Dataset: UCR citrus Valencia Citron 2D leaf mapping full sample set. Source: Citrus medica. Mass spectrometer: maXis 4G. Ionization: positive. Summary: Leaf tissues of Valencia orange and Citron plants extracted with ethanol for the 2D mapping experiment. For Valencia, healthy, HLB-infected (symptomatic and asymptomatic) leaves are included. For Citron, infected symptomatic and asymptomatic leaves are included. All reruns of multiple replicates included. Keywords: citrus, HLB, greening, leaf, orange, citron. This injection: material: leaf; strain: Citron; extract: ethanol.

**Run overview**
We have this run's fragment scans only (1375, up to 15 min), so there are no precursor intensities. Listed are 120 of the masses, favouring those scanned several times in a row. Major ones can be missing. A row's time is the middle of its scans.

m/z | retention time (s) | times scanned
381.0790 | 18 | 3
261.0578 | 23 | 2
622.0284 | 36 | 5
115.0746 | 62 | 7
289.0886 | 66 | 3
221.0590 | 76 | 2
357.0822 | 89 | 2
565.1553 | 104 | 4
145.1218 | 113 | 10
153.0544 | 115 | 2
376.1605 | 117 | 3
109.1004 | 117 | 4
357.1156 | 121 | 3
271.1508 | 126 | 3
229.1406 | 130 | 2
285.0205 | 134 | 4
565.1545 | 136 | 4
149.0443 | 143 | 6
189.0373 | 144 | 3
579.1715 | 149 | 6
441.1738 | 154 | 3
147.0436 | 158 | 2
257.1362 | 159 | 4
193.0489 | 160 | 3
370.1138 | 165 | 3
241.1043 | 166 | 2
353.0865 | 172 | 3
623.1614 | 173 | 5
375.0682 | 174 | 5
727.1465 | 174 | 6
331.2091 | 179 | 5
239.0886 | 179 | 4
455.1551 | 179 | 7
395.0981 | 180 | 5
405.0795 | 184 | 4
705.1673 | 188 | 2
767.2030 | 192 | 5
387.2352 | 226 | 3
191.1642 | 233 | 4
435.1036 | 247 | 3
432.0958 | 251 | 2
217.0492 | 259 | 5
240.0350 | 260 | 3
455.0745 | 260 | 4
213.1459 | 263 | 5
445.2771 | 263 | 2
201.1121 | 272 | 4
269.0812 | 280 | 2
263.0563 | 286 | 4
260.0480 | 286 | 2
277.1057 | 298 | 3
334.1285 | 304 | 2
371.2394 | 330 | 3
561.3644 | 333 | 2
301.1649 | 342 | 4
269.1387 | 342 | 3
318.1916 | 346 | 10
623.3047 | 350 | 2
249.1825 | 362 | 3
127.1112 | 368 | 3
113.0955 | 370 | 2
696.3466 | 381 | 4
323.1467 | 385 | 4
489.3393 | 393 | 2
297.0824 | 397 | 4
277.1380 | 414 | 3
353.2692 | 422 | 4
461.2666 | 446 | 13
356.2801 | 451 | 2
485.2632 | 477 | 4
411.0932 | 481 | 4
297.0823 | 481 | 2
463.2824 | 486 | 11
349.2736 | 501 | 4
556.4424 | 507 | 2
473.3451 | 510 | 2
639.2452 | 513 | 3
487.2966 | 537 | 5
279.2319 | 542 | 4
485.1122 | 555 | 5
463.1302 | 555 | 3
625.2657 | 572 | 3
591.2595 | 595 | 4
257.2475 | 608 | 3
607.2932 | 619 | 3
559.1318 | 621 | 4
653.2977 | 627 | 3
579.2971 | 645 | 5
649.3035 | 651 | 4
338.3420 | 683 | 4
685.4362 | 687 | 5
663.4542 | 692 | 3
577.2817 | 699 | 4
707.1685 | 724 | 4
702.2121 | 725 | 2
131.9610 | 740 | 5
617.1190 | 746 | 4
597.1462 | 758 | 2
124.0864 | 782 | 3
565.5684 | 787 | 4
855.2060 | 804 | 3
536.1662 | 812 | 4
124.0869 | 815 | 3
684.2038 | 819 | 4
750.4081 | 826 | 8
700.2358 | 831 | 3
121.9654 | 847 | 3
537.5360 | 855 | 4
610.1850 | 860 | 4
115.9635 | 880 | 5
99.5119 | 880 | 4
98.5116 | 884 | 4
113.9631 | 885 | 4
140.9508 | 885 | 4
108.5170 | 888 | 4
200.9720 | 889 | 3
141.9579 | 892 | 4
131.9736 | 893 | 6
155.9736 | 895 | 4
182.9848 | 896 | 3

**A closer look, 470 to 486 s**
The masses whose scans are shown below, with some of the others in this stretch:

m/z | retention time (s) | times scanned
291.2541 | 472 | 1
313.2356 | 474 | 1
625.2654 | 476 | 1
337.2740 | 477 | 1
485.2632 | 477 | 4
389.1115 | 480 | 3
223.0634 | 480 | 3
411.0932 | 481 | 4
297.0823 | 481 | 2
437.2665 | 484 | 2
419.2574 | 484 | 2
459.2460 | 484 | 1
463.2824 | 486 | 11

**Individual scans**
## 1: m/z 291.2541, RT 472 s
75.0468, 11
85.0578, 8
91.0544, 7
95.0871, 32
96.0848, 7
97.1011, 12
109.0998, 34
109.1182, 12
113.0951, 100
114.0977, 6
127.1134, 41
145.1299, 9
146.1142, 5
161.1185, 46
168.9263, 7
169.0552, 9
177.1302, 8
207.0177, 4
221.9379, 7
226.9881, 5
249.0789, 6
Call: Tentatively Luperox 101, CC(C)(C)OOC(C)(C)CCC(C)(C)OOC(C)(C)C (C16H34O4, [M+H]+). A better scan would help confirm this. Estimated probability 0.55.
Candidates for C16H34O4 [M+H]+, with the chance of each: 55% Luperox 101, CC(C)(C)OOC(C)(C)CCC(C)(C)OOC(C)(C)C; 45% not listed
Peaks: 91.0544 C7H7+; 97.1011 C7H13+; 109.0998 C8H13+; 113.0951 C7H13O+

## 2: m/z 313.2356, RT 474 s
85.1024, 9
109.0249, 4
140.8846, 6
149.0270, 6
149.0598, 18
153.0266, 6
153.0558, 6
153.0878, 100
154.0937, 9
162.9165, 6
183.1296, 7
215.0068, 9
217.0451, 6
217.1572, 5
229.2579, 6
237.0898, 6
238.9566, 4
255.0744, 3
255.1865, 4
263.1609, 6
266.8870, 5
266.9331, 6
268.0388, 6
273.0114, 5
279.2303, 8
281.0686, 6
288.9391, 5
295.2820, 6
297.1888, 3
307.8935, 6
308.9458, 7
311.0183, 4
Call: Comes out with scan 1, and the two masses fit one molecule, C16H34O4, as [M+H]+ there and [M+Na]+ here. Without that clue: Ion formula probably C18H33O4+. A better scan would help confirm this. Some main peaks are unassigned, so the spectrum may be mixed.

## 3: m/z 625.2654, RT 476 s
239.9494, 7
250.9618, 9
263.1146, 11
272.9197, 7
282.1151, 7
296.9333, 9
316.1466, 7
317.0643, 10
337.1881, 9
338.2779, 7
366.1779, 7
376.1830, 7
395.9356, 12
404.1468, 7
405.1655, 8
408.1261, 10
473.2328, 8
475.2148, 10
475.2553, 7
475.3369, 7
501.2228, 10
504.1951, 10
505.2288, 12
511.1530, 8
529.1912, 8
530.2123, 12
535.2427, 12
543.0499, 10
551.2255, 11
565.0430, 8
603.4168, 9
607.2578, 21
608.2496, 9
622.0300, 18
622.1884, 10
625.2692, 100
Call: Ion formula probably C35H37N4O7+. Estimated probability 0.59.
Peaks: 376.1830 C19H26N3O5+; 505.2288 C29H33N2O6+ (C6H4N2O lost); 529.1912 C30H29N2O7+ (C5H8N2 lost); 530.2123 C31H32NO7+ (C4H5N3 lost); 551.2255 C32H31N4O5+ (C3H6O2 lost); 607.2578 C35H35N4O6+ (H2O lost); 625.2692 precursor

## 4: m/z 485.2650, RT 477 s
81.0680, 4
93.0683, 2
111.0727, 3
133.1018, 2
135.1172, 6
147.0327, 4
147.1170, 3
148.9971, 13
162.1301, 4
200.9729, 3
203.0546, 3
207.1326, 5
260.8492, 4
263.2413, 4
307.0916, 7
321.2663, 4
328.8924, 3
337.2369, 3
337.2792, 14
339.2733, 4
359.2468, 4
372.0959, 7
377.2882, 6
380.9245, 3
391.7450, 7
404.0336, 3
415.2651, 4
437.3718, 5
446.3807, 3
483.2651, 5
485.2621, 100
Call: Ion formula probably C23H43NaO7P+. A better scan would help confirm this.

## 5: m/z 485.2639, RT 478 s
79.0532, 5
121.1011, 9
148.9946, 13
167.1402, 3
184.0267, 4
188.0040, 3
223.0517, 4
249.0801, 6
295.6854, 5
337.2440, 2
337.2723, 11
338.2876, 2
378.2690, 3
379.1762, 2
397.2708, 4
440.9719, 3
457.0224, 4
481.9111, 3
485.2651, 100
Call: Ion formula probably C23H43NaO7P+. A better scan would help confirm this. Estimated probability 0.75.
Peaks: 79.0532 C6H7+; 121.1011 C9H13+; 167.1402 C9H20NaO+; 397.2708 C19H42O6P+ (C4HNaO lost); 485.2651 precursor

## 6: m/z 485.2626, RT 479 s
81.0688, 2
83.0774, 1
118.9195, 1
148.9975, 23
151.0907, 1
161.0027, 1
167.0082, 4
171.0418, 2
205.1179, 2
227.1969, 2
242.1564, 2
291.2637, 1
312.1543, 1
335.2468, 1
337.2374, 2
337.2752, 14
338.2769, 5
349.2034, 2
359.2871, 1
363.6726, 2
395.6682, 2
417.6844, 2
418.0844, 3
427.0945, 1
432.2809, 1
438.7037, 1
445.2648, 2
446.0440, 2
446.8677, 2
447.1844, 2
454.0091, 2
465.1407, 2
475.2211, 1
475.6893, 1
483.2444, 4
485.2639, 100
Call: Likely CCCCCC=CCC=CCCCCCCCC(=O)OCC(O)COP(=O)(O)OCC or a close isomer (C23H43O7P, [M+Na]+). Estimated probability 0.71.
Peaks: 81.0688 C6H9+; 148.9975 C2H7NaO4P+; 167.0082 C2H9NaO5P+; 205.1179 C11H18NaO2+; 291.2637 C18H36NaO+ (C5H7O6P lost); 337.2374 C20H33O4+; 337.2752 C21H37O3+ (C2H6NaO4P lost); 485.2639 precursor

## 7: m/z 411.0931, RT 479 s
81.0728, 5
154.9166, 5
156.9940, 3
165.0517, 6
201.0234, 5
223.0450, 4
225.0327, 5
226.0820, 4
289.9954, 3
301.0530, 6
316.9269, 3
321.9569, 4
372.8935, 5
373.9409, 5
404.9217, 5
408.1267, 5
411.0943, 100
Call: Ion formula probably C22H16N2NaO5+. A better scan would help confirm this.

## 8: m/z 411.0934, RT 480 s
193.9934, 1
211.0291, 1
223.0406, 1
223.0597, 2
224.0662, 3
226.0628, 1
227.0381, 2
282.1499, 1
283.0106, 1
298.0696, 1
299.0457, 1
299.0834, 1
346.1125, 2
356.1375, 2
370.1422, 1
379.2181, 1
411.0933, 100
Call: Ion formula probably C22H16N2NaO5+. A better scan would help confirm this. Estimated probability 0.69.
Peaks: 223.0597 C11H11O5+ (C11H5N2Na lost); 224.0662 C12H11NNaO2+ (C10H5NO3 lost); 411.0933 precursor

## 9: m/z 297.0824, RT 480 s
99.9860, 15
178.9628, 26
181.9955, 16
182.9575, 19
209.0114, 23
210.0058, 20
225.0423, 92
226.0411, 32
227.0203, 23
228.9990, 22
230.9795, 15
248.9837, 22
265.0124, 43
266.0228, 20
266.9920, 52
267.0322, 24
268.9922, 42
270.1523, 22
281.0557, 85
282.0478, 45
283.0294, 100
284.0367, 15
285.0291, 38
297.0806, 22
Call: Ion formula probably C21H14P+. Possibly formed in the source. Some main peaks are unassigned, so the spectrum may be mixed.

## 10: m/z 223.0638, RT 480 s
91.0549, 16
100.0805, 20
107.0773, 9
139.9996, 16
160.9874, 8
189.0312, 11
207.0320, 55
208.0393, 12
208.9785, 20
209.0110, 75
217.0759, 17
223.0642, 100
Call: Reads as siloxane background ion. A better scan would help confirm this. Estimated probability 0.93.

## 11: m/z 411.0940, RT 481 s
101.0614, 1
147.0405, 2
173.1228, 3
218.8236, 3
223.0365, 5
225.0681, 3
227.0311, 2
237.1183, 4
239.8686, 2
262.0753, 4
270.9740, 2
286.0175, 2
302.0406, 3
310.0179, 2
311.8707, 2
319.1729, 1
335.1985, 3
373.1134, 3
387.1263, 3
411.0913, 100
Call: Ion formula probably C22H16N2NaO5+. A better scan would help confirm this.

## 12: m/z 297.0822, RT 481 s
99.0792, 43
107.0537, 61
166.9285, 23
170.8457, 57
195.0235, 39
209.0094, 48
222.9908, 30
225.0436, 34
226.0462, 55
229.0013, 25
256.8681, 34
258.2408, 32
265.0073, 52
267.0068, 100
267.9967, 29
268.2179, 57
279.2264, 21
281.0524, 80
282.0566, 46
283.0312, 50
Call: Reads as siloxane background ion. A better scan would help confirm this. Estimated probability 0.93.

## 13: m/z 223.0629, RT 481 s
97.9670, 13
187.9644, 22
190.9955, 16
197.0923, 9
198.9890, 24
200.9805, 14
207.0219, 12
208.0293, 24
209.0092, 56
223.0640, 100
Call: Reads as siloxane background ion. A better scan would help confirm this. Estimated probability 0.93.

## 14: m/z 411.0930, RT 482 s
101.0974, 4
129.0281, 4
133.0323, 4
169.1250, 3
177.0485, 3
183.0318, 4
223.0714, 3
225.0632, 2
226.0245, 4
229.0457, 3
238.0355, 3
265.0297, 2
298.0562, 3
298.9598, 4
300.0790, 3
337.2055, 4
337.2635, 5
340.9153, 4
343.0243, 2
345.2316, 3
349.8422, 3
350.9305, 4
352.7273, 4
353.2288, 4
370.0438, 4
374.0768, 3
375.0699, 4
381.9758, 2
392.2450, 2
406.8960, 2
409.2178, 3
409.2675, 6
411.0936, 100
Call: Ion formula probably C22H16N2NaO5+. A better scan would help confirm this.

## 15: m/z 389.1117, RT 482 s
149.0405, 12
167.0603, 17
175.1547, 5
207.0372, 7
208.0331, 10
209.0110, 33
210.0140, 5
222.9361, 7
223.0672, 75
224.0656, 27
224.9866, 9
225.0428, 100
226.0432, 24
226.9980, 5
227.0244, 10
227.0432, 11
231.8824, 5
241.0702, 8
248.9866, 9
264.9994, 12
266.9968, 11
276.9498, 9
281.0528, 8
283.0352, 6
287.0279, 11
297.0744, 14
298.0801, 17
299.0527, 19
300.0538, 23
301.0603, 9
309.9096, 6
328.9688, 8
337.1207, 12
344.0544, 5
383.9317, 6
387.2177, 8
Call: Reads as siloxane background ion. Estimated probability 0.58.

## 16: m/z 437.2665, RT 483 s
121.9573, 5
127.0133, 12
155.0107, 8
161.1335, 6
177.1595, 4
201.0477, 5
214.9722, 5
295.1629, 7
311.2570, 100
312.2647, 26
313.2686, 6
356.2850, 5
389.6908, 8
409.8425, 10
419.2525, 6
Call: Ion formula probably C21H42O7P+. Estimated probability 0.59.
Peaks: 155.0107 C3H8O5P+; 311.2570 C19H35O3+ (C2H7O4P lost); 419.2525 C21H40O6P+ (H2O lost)

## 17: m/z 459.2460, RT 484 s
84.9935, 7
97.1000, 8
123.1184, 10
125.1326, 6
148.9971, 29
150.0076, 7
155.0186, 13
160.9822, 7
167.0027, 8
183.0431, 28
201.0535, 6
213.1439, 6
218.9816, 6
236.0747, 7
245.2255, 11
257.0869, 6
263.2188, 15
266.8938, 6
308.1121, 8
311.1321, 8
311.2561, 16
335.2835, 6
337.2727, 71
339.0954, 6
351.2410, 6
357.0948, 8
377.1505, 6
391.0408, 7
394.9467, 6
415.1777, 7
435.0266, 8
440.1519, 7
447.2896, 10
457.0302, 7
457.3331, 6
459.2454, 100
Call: Ion formula probably C21H41NaO7P+. Another ion of the same compound would help confirm this. Estimated probability 0.55.
Peaks: 97.1000 C7H13+; 125.1326 C9H17+; 148.9971 C2H7NaO4P+; 213.1439 C10H22NaO3+; 245.2255 C18H29+; 263.2188 C14H31O4+ (C7H10NaO3P lost); 337.2727 C19H38NaO3+ (C2H3O4P lost); 459.2454 precursor

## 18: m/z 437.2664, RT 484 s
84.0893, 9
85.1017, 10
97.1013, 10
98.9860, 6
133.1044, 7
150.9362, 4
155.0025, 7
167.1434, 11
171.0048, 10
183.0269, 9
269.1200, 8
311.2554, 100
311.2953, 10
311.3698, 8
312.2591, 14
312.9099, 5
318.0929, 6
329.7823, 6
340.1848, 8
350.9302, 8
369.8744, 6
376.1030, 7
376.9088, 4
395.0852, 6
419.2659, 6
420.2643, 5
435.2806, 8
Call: [M+H]+ of C21H41O7P; a weak lead is 1-octadecanoylglycerone 3-phosphate, CCCCCCCCCCCCCCCCCC(=O)OCC(=O)COP(=O)(O)O or something close to it. Estimated probability 0.68.
Peaks: 85.1017 C6H13+; 97.1013 C7H13+; 167.1434 C11H19O+; 171.0048 C3H8O6P+; 311.2554 C19H35O3+ (C2H7O4P lost); 311.2953 C20H39O2+ (CH3O5P lost)

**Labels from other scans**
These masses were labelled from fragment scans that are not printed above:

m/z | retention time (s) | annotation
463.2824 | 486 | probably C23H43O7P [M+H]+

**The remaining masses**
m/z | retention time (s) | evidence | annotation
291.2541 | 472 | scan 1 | tentatively Luperox 101, C16H34O4 [M+H]+, usually a lab contaminant
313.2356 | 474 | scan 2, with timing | tentatively C18H33O4+ (the spectrum may be mixed), though it may just be [M+Na]+ of the molecule that gives 291.2541 (tentatively Luperox 101), usually a lab contaminant
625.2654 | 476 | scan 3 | tentatively C35H37N4O7+
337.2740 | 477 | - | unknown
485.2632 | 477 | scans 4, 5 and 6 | likely CCCCCC=CCC=CCCCCCCCC(=O)OCC(O)COP(=O)(O)OCC or an isomer, C23H43O7P [M+Na]+
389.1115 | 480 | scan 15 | probably a siloxane background ion
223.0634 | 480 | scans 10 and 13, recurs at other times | probably a siloxane background ion (perhaps background, or a peak's tail)
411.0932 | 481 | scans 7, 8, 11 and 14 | tentatively C22H16N2NaO5+
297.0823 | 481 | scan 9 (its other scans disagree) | tentatively C21H14P+ (the spectrum may be mixed)
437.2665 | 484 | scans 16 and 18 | tentatively 1-octadecanoylglycerone 3-phosphate or an isomer, C21H41O7P [M+H]+
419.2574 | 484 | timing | probably [M+H-H2O]+ of the molecule that gives 437.2665 (tentatively 1-octadecanoylglycerone 3-phosphate or an isomer)
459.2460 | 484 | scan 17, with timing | probably [M+Na]+ of the molecule that gives 437.2665 (tentatively 1-octadecanoylglycerone 3-phosphate or an isomer)

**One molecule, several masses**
- At 484 s, 3 masses probably come from one molecule, tentatively 1-octadecanoylglycerone 3-phosphate or an isomer (C21H41O7P): 437.2665 [M+H]+, 459.2460 [M+Na]+ and 419.2574 [M+H-H2O]+.